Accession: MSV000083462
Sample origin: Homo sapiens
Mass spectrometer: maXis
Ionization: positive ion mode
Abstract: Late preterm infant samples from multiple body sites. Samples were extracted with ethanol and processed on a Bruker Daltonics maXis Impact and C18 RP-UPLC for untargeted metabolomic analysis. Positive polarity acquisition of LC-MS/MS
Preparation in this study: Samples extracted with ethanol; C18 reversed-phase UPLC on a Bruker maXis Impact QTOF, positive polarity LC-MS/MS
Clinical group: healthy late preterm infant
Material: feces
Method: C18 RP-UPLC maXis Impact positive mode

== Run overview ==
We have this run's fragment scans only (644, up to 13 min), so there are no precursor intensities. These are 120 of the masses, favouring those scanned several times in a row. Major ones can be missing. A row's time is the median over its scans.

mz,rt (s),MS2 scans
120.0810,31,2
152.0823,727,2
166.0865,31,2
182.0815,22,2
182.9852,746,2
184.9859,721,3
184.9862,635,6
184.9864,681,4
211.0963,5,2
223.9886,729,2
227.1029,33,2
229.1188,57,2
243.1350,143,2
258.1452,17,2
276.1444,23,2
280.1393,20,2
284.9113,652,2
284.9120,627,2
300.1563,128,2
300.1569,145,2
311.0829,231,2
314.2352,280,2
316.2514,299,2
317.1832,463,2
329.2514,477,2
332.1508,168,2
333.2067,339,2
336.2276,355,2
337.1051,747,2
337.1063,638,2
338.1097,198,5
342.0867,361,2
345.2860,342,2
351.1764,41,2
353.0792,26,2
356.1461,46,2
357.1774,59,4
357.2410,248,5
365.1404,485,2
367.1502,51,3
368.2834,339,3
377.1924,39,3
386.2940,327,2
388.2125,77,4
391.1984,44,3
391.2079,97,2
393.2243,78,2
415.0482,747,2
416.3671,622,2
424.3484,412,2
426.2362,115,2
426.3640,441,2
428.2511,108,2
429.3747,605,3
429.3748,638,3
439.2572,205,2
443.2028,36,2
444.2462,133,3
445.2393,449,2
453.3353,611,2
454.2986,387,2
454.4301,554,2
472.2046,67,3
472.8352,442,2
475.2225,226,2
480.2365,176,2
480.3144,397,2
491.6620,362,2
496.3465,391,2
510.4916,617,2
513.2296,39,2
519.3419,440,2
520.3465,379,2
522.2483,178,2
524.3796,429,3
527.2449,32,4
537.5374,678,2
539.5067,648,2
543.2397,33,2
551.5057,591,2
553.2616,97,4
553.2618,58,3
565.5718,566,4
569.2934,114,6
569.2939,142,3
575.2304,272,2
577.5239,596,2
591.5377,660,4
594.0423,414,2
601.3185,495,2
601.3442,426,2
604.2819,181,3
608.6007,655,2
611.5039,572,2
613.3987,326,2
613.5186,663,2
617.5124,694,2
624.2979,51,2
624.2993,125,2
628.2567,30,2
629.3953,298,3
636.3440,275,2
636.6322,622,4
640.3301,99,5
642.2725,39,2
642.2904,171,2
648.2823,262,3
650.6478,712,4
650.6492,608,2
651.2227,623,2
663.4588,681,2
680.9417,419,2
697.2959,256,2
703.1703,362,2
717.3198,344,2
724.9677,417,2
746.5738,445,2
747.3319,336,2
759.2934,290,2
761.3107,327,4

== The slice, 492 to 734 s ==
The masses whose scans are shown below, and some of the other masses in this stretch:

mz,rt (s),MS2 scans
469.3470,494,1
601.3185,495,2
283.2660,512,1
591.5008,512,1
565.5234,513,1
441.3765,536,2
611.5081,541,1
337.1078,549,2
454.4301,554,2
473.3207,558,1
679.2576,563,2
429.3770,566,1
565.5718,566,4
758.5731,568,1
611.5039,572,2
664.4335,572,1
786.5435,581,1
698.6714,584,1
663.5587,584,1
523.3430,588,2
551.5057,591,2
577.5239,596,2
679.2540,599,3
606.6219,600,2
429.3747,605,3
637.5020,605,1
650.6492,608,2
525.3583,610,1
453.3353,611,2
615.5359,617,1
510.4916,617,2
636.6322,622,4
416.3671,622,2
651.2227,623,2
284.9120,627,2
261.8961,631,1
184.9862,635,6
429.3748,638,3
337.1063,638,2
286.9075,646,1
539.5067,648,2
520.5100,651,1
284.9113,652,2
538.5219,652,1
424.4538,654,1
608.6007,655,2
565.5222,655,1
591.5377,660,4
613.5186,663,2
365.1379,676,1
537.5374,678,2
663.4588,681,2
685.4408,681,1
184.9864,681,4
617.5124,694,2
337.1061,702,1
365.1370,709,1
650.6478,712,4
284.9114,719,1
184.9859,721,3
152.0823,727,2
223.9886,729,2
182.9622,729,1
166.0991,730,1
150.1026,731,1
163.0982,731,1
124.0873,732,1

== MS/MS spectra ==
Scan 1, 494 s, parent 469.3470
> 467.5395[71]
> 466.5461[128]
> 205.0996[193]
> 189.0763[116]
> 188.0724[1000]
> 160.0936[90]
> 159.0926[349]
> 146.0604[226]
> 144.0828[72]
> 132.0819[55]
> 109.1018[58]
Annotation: Ion C29H45N2O3+, likely [M+H]+ of C29H44N2O3; structure open. Estimated probability 0.98.
Peak formulas, by exact mass: m/z 109.1018 C8H13+ | m/z 132.0819 C9H10N+ | m/z 144.0828 C10H10N+ | m/z 146.0604 C9H8NO+ | m/z 159.0926 C10H11N2+ | m/z 188.0724 C11H10NO2+ | m/z 205.0996 C11H13N2O2+

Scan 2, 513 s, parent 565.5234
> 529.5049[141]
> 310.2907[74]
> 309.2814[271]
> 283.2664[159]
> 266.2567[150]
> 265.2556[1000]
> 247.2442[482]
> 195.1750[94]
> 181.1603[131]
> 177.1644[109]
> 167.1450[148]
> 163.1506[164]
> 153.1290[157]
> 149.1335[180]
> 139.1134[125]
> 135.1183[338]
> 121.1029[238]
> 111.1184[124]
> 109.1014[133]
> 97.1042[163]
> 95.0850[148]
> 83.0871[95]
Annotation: Composition C36H69O4+; not identified further. Estimated probability 1.00. Likely class: Fatty Acyls.
Peak formulas, by exact mass: m/z 83.0871 C6H11+ | m/z 95.0850 C7H11+ | m/z 109.1014 C8H13+ | m/z 111.1184 C8H15+ | m/z 121.1029 C9H13+ | m/z 135.1183 C10H15+ | m/z 139.1134 C9H15O+ | m/z 149.1335 C11H17+ | m/z 153.1290 C10H17O+ | m/z 167.1450 C11H19O+ | m/z 177.1644 C13H21+ | m/z 181.1603 C12H21O+ | m/z 195.1750 C13H23O+ | m/z 247.2442 C18H31+ | m/z 265.2556 C18H33O+ | m/z 283.2664 C18H35O2+ | m/z 309.2814 C20H37O2+ | m/z 529.5049 C36H65O2+ (loss of 2 H2O)

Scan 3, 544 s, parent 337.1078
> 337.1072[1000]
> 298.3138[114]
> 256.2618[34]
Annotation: Ion formula probably C18H18NaO5+. A better scan would help confirm this.

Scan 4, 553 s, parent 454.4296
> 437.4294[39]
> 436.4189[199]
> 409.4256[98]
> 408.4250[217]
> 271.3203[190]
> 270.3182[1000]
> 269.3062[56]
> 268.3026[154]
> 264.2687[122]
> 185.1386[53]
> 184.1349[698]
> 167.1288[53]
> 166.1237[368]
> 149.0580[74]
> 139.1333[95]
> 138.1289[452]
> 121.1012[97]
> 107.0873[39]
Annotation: Tentatively 10-(octadecylamino)-10-oxodecanoic acid, CCCCCCCCCCCCCCCCCCNC(=O)CCCCCCCCC(=O)O or a related isomer (C28H55NO3, [M+H]+). Estimated probability 0.68. Likely class: Fatty Acyls.
Peak formulas, by exact mass: m/z 121.1012 C9H13+ | m/z 138.1289 C9H16N+ | m/z 166.1237 C10H16NO+ | m/z 184.1349 C10H18NO2+ | m/z 264.2687 C18H34N+ | m/z 268.3026 C18H38N+ | m/z 270.3182 C18H40N+ | m/z 408.4250 C27H54NO+ (loss of CH2O2) | m/z 436.4189 C28H54NO2+ (loss of H2O)

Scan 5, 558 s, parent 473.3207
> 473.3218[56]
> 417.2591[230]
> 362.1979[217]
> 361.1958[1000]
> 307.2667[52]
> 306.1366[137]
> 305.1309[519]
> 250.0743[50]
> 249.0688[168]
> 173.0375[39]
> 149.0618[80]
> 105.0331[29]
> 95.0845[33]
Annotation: Ion C29H46O3P+, likely [M+H]+ of C29H45O3P; structure open. Estimated probability 0.94. Likely class: Benzene and substituted derivatives.
Peak formulas, by exact mass: m/z 249.0688 C13H14O3P+ | m/z 305.1309 C17H22O3P+ | m/z 361.1958 C21H30O3P+ | m/z 417.2591 C25H38O3P+ (loss of C4H8) | m/z 473.3218 C29H46O3P+ (precursor)
Candidates for C29H45O3P [M+H]+, with the chance of each: CC(C)(C)c1ccc(OP(C)(=O)Oc2ccc(C(C)(C)C)cc2C(C)(C)C)c(C(C)(C)C)c1: 0.25 | bis(2,4-ditert-butylphenyl) methyl phosphite, COP(Oc1ccc(C(C)(C)C)cc1C(C)(C)C)Oc1ccc(C(C)(C)C)cc1C(C)(C)C: 0.14 | Cc1cc(C(C)(C)C)c(OP(O)Oc2ccc(C(C)(C)C)cc2C(C)(C)C)c(C(C)(C)C)c1: 0.11 | not listed: 0.50

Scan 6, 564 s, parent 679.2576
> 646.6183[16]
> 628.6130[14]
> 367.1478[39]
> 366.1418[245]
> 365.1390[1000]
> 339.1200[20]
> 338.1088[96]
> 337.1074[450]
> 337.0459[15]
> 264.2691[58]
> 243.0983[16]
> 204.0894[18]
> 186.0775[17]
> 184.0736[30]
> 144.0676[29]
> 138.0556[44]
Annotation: Candidate ion formulas, none certain: C28H43N2O17+ 0.08. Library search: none.

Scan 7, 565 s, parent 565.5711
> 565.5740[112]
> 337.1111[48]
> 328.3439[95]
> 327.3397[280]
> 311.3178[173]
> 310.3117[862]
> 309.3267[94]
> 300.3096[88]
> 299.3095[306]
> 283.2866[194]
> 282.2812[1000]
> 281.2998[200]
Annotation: [M+H]+ of C36H72N2O2; probably N-[2-(hexadecanoylamino)ethyl]octadecanamide, CCCCCCCCCCCCCCCCCC(=O)NCCNC(=O)CCCCCCCCCCCCCCC or a near isomer. Estimated probability 0.73. Likely class: Fatty Acyls.
Peak formulas, by exact mass: m/z 282.2812 C18H36NO+ | m/z 299.3095 C18H39N2O+ | m/z 309.3267 C20H41N2+ | m/z 310.3117 C20H40NO+ | m/z 327.3397 C20H43N2O+ | m/z 565.5740 C36H73N2O2+ (precursor)

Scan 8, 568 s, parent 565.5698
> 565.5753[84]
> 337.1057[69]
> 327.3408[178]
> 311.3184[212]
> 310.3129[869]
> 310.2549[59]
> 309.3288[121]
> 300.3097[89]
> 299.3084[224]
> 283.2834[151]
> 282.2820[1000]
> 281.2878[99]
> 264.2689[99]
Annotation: [M+H]+ of C36H72N2O2; probably N-[2-(hexadecanoylamino)ethyl]octadecanamide, CCCCCCCCCCCCCCCCCC(=O)NCCNC(=O)CCCCCCCCCCCCCCC or a near isomer. Estimated probability 0.72.
Peak formulas, by exact mass: m/z 264.2689 C18H34N+ | m/z 281.2878 C19H37O+ | m/z 282.2820 C18H36NO+ | m/z 299.3084 C18H39N2O+ | m/z 309.3288 C20H41N2+ | m/z 310.3129 C20H40NO+ | m/z 327.3408 C20H43N2O+ | m/z 565.5753 C36H73N2O2+ (precursor)

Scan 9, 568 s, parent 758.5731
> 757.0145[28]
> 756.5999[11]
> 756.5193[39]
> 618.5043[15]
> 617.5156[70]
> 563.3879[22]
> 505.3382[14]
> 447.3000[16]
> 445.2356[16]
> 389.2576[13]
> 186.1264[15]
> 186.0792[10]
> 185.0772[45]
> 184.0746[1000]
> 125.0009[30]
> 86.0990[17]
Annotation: phosphatidylcholine; PC 34:2; C42H80NO8P; [M+H]+.
Peak formulas, by exact mass: m/z 184.0746 C5H15NO4P+ | m/z 617.5156 C39H69O5+

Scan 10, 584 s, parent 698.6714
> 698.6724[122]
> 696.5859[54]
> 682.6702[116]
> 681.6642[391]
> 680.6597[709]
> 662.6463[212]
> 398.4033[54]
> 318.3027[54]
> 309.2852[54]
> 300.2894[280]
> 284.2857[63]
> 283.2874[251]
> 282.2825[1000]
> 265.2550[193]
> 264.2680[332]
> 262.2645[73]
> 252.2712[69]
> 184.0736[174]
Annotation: Ion C43H88NO5+, likely [M+H]+ of C43H87NO5; structure open. Estimated probability 0.97. Likely class: Sphingolipids.
Peak formulas, by exact mass: m/z 252.2712 C17H34N+ | m/z 264.2680 C18H34N+ | m/z 265.2550 C18H33O+ | m/z 282.2825 C18H36NO+ | m/z 300.2894 C18H38NO2+ | m/z 318.3027 C18H40NO3+ | m/z 398.4033 C25H52NO2+ | m/z 662.6463 C43H84NO3+ (loss of 2 H2O) | m/z 680.6597 C43H86NO4+ (loss of H2O) | m/z 698.6724 C43H88NO5+ (precursor)

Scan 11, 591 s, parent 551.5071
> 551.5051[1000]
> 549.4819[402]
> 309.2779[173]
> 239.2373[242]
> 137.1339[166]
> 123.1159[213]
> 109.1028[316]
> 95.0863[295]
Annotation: Ion formula probably C35H67O4+. A better scan would help confirm this. Estimated probability 0.85.
Peak formulas, by exact mass: m/z 95.0863 C7H11+ | m/z 109.1028 C8H13+ | m/z 137.1339 C10H17+ | m/z 239.2373 C16H31O+ | m/z 309.2779 C20H37O2+ | m/z 551.5051 C35H67O4+ (precursor)

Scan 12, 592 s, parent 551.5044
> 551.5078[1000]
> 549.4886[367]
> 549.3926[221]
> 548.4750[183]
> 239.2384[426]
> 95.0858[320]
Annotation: Ion formula probably C35H67O4+. A better scan would help confirm this.

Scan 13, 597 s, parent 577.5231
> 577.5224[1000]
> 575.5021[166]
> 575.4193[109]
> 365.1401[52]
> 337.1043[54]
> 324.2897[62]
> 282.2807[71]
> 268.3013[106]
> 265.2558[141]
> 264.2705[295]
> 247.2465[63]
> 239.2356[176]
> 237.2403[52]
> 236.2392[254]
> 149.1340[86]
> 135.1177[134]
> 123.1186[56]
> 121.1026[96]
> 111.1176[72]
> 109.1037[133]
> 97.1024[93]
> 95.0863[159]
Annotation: Composition C37H69O4+; not identified further. A better scan would help confirm this.

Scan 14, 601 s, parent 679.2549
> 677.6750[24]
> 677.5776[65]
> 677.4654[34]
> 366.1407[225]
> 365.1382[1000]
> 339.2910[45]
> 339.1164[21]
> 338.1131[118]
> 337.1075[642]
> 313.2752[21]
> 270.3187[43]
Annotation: Candidate ion formulas, none certain: C40H39O10+ 0.32. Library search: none.

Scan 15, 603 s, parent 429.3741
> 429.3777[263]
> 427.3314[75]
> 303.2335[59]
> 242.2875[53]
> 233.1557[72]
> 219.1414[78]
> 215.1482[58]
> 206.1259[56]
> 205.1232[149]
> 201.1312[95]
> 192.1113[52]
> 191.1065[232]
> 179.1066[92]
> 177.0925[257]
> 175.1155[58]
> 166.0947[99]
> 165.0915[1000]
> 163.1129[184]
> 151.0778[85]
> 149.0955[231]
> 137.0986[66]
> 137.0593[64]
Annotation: Ion formula probably C29H49O2+. Estimated probability 0.58.
Peak formulas, by exact mass: m/z 137.0593 C8H9O2+ | m/z 149.0955 C10H13O+ | m/z 163.1129 C11H15O+ | m/z 165.0915 C10H13O2+ | m/z 177.0925 C11H13O2+ | m/z 179.1066 C11H15O2+ | m/z 191.1065 C12H15O2+ | m/z 205.1232 C13H17O2+ | m/z 233.1557 C15H21O2+ | m/z 303.2335 C20H31O2+ | m/z 429.3777 C29H49O2+ (precursor)

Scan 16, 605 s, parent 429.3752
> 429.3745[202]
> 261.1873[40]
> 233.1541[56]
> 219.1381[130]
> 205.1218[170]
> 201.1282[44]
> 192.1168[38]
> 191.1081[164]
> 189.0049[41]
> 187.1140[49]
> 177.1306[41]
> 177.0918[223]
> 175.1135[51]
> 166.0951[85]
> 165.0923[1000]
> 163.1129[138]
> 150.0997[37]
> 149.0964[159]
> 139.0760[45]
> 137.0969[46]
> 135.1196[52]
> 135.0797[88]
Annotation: Composition C29H49O2+; not identified further. Estimated probability 0.99.
Peak formulas, by exact mass: m/z 137.0969 C9H13O+ | m/z 139.0760 C8H11O2+ | m/z 149.0964 C10H13O+ | m/z 163.1129 C11H15O+ | m/z 165.0923 C10H13O2+ | m/z 175.1135 C12H15O+ | m/z 177.0918 C11H13O2+ | m/z 187.1140 C13H15O+ | m/z 191.1081 C12H15O2+ | m/z 201.1282 C14H17O+ | m/z 205.1218 C13H17O2+ | m/z 219.1381 C14H19O2+ | m/z 233.1541 C15H21O2+ | m/z 261.1873 C17H25O2+ | m/z 429.3745 C29H49O2+ (precursor)
Candidates, with the chance of each: Cc1c(C)c2c(c(C)c1O)C=CC(C)(CCCC(C)CCCC(C)CCCC(C)C)O2 as [M+H]+: 0.12 | Tocopherylquinone, CC1=C(C)C(=O)C(CCC(C)(O)CCCC(C)CCCC(C)CCCC(C)C)=C(C)C1=O as [M+H-H2O]+: 0.09 | Cc1c(C)c2c(c(C)c1O)CCC(C)(CCCC(C)CCCC(C)CCCC(C)(C)O)O2 as [M+H-H2O]+: 0.04 | 13-hydroxy-alpha-tocopherol, Cc1c(C)c2c(c(C)c1O)CCC(C)(CCCC(C)CCCC(C)CCCC(C)CO)O2 as [M+H-H2O]+: 0.03 | not listed: 0.72

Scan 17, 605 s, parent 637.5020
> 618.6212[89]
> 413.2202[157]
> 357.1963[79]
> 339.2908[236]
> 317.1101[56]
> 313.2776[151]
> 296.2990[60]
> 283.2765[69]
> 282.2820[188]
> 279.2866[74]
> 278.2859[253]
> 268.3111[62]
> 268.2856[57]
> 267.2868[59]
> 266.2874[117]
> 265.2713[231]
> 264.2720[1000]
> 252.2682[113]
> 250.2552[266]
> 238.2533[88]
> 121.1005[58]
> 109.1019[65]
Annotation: A weak lead: HexCer 27:0;O3, C33H65NO9, [M+NH4]+. Estimated probability 0.56.
Peak formulas, by exact mass: m/z 109.1019 C8H13+ | m/z 121.1005 C9H13+ | m/z 238.2533 C16H32N+ | m/z 250.2552 C17H32N+ | m/z 252.2682 C17H34N+ | m/z 264.2720 C18H34N+ | m/z 266.2874 C18H36N+ | m/z 278.2859 C19H36N+ | m/z 282.2820 C18H36NO+ | m/z 283.2765 C17H35N2O+ | m/z 296.2990 C19H38NO+ | m/z 339.2908 C21H39O3+

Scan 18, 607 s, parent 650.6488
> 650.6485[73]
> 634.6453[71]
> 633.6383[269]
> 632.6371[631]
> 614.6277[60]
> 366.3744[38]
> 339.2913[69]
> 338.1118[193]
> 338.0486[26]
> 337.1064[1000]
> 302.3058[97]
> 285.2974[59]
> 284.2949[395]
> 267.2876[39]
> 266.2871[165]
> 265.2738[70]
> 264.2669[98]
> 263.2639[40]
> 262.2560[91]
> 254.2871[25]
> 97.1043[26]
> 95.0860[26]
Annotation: Composition C42H84NO3+; not identified further.

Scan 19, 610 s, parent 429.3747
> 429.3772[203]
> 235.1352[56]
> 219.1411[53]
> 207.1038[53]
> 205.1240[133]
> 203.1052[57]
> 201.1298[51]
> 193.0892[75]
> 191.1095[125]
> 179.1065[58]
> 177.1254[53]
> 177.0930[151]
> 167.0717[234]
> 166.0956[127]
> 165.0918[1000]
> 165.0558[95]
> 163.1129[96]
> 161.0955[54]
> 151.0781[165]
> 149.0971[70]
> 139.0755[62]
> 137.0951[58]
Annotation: Composition C29H49O2+; not identified further. Estimated probability 0.94. Likely class: Prenol lipids. A better scan would help confirm this.
Peak formulas, by exact mass: m/z 139.0755 C8H11O2+ | m/z 149.0971 C10H13O+ | m/z 161.0955 C11H13O+ | m/z 163.1129 C11H15O+ | m/z 165.0918 C10H13O2+ | m/z 177.0930 C11H13O2+ | m/z 179.1065 C11H15O2+ | m/z 201.1298 C14H17O+ | m/z 205.1240 C13H17O2+ | m/z 429.3772 C29H49O2+ (precursor)

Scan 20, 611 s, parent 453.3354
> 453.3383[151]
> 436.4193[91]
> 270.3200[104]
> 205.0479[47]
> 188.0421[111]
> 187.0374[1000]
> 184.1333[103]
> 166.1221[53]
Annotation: Ion formula probably C28H46NaO3+. This ion alone may not settle the call. Estimated probability 0.70.
Peak formulas, by exact mass: m/z 187.0374 C9H8NaO3+ | m/z 453.3383 C28H46NaO3+ (precursor)

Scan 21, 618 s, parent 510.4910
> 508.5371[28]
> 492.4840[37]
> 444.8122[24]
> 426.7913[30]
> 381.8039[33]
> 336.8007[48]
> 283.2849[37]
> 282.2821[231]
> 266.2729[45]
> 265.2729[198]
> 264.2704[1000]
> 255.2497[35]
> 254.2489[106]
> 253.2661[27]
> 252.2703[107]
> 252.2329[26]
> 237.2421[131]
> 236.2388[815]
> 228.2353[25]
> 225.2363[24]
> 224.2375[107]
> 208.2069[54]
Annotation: Cer 32:1;O2, C32H63NO3, [M+H]+; ceramide by its class-specific fragments. Sum composition; the individual chains are not resolved.
Peak formulas, by exact mass: m/z 208.2069 C14H26N+ | m/z 224.2375 C15H30N+ | m/z 236.2388 C16H30N+ | m/z 252.2703 C17H34N+ | m/z 254.2489 C16H32NO+ | m/z 264.2704 C18H34N+ | m/z 282.2821 C18H36NO+

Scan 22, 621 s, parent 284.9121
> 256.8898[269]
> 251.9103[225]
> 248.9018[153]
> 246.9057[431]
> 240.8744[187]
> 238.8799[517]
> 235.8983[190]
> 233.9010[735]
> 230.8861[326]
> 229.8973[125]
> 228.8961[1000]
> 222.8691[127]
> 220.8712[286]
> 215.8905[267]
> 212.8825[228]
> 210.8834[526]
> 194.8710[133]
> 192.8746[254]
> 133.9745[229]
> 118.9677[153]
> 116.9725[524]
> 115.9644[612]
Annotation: Reads as inorganic or metal-containing ion. Estimated probability 0.80.

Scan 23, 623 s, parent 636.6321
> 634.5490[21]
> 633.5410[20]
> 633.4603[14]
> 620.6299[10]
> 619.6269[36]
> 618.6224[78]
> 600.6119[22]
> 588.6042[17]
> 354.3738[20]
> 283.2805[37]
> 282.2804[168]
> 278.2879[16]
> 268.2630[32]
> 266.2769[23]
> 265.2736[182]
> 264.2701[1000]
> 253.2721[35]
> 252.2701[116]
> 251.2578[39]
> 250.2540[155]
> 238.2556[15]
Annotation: ceramide; Cer 18:1;O2/23:0; C41H81NO3; [M+H]+. Double-bond positions are not determined.
Peak formulas, by exact mass: m/z 250.2540 C17H32N+ | m/z 252.2701 C17H34N+ | m/z 264.2701 C18H34N+ | m/z 282.2804 C18H36NO+ | m/z 618.6224 C41H80NO2+ (loss of H2O)

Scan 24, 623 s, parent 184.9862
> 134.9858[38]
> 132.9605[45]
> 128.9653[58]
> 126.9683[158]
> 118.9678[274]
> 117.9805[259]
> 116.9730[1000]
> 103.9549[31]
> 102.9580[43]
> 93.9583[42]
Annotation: Reads as inorganic or metal-containing ion. Estimated probability 0.80.

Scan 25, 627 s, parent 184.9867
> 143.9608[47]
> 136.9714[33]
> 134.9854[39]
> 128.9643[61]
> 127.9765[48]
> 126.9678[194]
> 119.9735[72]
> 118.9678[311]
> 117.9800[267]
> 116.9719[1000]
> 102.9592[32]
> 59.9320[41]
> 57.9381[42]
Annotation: Reads as inorganic or metal-containing ion. Estimated probability 0.80.

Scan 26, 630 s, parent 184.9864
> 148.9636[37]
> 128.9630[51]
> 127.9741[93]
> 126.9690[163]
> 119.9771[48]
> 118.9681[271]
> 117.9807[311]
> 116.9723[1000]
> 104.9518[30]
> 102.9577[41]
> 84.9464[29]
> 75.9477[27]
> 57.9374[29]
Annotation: Reads as inorganic or metal-containing ion. Estimated probability 0.80.

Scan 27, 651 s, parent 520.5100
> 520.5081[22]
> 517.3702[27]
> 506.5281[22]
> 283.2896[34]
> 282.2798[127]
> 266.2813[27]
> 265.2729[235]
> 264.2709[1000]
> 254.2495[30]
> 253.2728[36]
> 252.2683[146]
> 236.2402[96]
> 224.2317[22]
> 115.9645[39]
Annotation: ceramide; Cer 18:1;O2/16:0; C34H67NO3; [M+H-H2O]+.
Peak formulas, by exact mass: m/z 236.2402 C16H30N+ | m/z 252.2683 C17H34N+ | m/z 264.2709 C18H34N+ | m/z 282.2798 C18H36NO+ | m/z 520.5081 C34H66NO2+ (precursor)

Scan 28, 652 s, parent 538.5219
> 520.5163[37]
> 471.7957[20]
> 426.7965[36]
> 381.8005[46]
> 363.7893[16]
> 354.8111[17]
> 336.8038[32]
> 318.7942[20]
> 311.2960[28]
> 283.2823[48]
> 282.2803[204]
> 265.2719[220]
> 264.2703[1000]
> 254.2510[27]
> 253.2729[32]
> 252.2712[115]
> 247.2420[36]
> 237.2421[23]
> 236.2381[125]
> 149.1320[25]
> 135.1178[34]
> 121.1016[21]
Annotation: Appears at about the same time as scan 27, and the two masses fit one molecule, C34H67NO3, as [M+H-H2O]+ there and [M+H]+ here. Lipid: Cer 18:1;O2/16:0 (C34H67NO3, [M+H]+).
Peak formulas, by exact mass: m/z 236.2381 C16H30N+ | m/z 252.2712 C17H34N+ | m/z 264.2703 C18H34N+ | m/z 282.2803 C18H36NO+

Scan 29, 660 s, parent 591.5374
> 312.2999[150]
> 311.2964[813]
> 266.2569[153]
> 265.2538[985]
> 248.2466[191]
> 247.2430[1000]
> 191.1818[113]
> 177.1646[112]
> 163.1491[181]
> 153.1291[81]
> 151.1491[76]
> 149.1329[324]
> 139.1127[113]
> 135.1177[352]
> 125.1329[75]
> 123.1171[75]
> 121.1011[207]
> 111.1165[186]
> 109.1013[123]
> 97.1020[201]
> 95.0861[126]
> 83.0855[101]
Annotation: Composition C38H71O4+; not identified further. Estimated probability 0.94. Likely class: Fatty Acyls.
Peak formulas, by exact mass: m/z 83.0855 C6H11+ | m/z 95.0861 C7H11+ | m/z 97.1020 C7H13+ | m/z 109.1013 C8H13+ | m/z 111.1165 C8H15+ | m/z 121.1011 C9H13+ | m/z 123.1171 C9H15+ | m/z 125.1329 C9H17+ | m/z 135.1177 C10H15+ | m/z 139.1127 C9H15O+ | m/z 149.1329 C11H17+ | m/z 151.1491 C11H19+ | m/z 153.1291 C10H17O+ | m/z 163.1491 C12H19+ | m/z 177.1646 C13H21+ | m/z 191.1818 C14H23+ | m/z 247.2430 C18H31+ | m/z 265.2538 C18H33O+ | m/z 311.2964 C20H39O2+

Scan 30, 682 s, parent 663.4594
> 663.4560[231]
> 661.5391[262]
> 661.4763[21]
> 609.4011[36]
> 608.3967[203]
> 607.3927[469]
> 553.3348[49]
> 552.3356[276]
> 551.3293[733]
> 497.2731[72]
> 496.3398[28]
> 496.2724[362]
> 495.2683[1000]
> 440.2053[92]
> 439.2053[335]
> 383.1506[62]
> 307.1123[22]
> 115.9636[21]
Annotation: Tris(2,4-di-tert-butylphenyl)phosphate, C42H63O4P, [M+H]+, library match (level 2). SMILES CC(C)(C)c1ccc(OP(=O)(Oc2ccc(C(C)(C)C)cc2C(C)(C)C)Oc2ccc(C(C)(C)C)cc2C(C)(C)C)c(C(C)(C)C)c1.
Peak formulas, by exact mass: m/z 439.2053 C26H32O4P+ | m/z 495.2683 C30H40O4P+ | m/z 551.3293 C34H48O4P+ | m/z 607.3927 C38H56O4P+ (loss of C4H8) | m/z 663.4560 C42H64O4P+ (precursor)

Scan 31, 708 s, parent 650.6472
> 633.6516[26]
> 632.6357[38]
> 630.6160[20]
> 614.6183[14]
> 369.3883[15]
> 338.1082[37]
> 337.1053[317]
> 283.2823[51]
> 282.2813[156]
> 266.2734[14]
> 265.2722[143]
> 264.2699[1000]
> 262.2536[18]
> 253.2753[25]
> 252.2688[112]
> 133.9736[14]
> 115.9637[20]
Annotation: Lipid: Cer 18:1;O2/24:0 (C42H83NO3, [M+H]+).
Peak formulas, by exact mass: m/z 252.2688 C17H34N+ | m/z 264.2699 C18H34N+ | m/z 282.2813 C18H36NO+

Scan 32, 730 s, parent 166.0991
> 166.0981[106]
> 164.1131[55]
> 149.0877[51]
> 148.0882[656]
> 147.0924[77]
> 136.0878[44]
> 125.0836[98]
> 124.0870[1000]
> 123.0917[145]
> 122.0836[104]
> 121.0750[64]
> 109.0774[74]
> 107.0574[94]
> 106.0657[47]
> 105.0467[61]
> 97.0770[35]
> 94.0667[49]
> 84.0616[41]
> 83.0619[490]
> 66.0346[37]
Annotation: Ion C8H12N3O+, likely [M+H]+ of C8H11N3O; structure open. Estimated probability 0.93.
Peak formulas, by exact mass: m/z 83.0619 C4H7N2+ (loss of C4H5NO) | m/z 94.0667 C6H8N+ (loss of C2H4N2O) | m/z 105.0467 C6H5N2+ (loss of C2H7NO) | m/z 106.0657 C7H8N+ (loss of CH4N2O) | m/z 109.0774 C6H9N2+ (loss of C2H3NO) | m/z 123.0917 C7H11N2+ (loss of HNCO) | m/z 124.0870 C6H10N3+ (loss of C2H2O) | m/z 136.0878 C7H10N3+ (loss of CH2O) | m/z 148.0882 C8H10N3+ (loss of H2O) | m/z 166.0981 C8H12N3O+ (precursor)
Candidates for C8H11N3O [M+H]+, with the chance of each: N-(2,5-dimethylpyrimidin-4-yl)acetamide, CC(=O)Nc1nc(C)ncc1C (in silico): 0.05 | N-(4,6-dimethylpyrimidin-2-yl)acetamide, CC(=O)Nc1nc(C)cc(C)n1: 0.04 | CC(=O)Nc1cnc(C)nc1C (in silico): 0.03 | not listed: 0.88

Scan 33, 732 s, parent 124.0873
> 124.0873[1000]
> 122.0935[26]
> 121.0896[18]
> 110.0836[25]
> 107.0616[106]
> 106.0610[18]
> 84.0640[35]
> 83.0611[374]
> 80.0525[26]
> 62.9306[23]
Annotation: Composition C6H10N3+; not identified further. Estimated probability 1.00. Likely class: Diazines.
Peak formulas, by exact mass: m/z 83.0611 C4H7N2+ (loss of C2H3N) | m/z 107.0616 C6H7N2+ (loss of NH3) | m/z 124.0873 C6H10N3+ (precursor)

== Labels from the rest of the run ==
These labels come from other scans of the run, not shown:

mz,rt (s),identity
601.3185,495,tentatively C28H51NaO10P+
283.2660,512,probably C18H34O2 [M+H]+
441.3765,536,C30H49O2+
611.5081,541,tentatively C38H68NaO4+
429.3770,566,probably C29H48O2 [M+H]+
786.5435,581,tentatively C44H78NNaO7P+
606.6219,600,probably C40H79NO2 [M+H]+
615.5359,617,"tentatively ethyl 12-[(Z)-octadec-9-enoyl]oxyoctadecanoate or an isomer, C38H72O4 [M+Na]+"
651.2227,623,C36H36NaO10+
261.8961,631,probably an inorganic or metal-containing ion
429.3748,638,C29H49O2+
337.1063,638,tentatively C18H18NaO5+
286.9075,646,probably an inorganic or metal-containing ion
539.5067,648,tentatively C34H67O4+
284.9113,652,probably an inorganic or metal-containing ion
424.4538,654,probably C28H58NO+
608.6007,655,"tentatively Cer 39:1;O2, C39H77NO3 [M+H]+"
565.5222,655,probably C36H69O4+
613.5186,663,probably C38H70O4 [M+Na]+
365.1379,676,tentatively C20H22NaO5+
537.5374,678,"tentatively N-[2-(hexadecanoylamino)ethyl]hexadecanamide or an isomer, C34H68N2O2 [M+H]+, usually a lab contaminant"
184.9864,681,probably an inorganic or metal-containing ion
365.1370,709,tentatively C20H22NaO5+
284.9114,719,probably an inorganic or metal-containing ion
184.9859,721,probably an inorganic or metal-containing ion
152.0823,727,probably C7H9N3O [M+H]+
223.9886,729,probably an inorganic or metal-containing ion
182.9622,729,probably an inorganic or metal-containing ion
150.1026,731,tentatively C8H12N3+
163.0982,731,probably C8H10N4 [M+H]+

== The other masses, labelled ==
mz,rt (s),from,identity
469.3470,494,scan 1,probably C29H44N2O3 [M+H]+
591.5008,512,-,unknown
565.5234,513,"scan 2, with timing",probably [2M+H]+ of the molecule that gives 283.2660 (C18H34O2)
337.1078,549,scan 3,tentatively C18H18NaO5+
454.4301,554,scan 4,"tentatively 10-(octadecylamino)-10-oxodecanoic acid or an isomer, C28H55NO3 [M+H]+, usually a lab contaminant"
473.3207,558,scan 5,probably C29H45O3P [M+H]+
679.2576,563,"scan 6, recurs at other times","unknown (perhaps background, or a peak's tail)"
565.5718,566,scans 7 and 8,"likely N-[2-(hexadecanoylamino)ethyl]octadecanamide or an isomer, C36H72N2O2 [M+H]+, usually a lab contaminant"
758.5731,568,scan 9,"PC 34:2, C42H80NO8P [M+H]+"
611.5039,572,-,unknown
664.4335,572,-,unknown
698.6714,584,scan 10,probably C43H87NO5 [M+H]+
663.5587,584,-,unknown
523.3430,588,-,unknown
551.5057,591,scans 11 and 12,tentatively C35H67O4+
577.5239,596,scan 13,probably C37H69O4+
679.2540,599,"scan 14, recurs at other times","unknown (perhaps background, or a peak's tail)"
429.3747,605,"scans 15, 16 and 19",tentatively C29H49O2+
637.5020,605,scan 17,"tentatively HexCer 27:0;O3, C33H65NO9 [M+NH4]+"
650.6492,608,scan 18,probably C42H84NO3+
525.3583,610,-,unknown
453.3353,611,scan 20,tentatively C28H46NaO3+
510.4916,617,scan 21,"Cer 32:1;O2, C32H63NO3 [M+H]+"
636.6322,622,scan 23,"Cer 18:1;O2/23:0, C41H81NO3 [M+H]+"
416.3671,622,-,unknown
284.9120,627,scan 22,probably an inorganic or metal-containing ion
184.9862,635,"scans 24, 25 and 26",probably an inorganic or metal-containing ion
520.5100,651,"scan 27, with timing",probably [M+H-H2O]+ of the molecule that gives 538.5219 (Cer 18:1;O2/16:0)
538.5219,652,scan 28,"Cer 18:1;O2/16:0, C34H67NO3 [M+H]+"
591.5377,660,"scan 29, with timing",probably [M+H]+ of the molecule that gives 613.5186 (C38H70O4)
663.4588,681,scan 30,"putatively Tris(2,4-di-tert-butylphenyl)phosphate, C42H63O4P [M+H]+, usually a lab contaminant"
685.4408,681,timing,"probably [M+Na]+ of the molecule that gives 663.4588 (putatively Tris(2,4-di-tert-butylphenyl)phosphate), usually a lab contaminant"
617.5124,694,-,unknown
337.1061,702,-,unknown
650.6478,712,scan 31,"Cer 18:1;O2/24:0, C42H83NO3 [M+H]+"
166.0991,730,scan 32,probably C8H11N3O [M+H]+
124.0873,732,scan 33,C6H10N3+

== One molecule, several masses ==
- At 512 s, 2 masses probably come from one molecule, C18H34O2: 283.2660 [M+H]+ and 565.5234 [2M+H]+.
- At 652 s, 2 masses probably come from one molecule, Cer 18:1;O2/16:0 (C34H67NO3): 538.5219 [M+H]+ and 520.5100 [M+H-H2O]+.
- At 663 s, 2 masses probably come from one molecule, C38H70O4: 613.5186 [M+Na]+ and 591.5377 [M+H]+.
- At 681 s, 2 masses probably come from one molecule, putatively Tris(2,4-di-tert-butylphenyl)phosphate (C42H63O4P), usually a lab contaminant: 663.4588 [M+H]+ and 685.4408 [M+Na]+.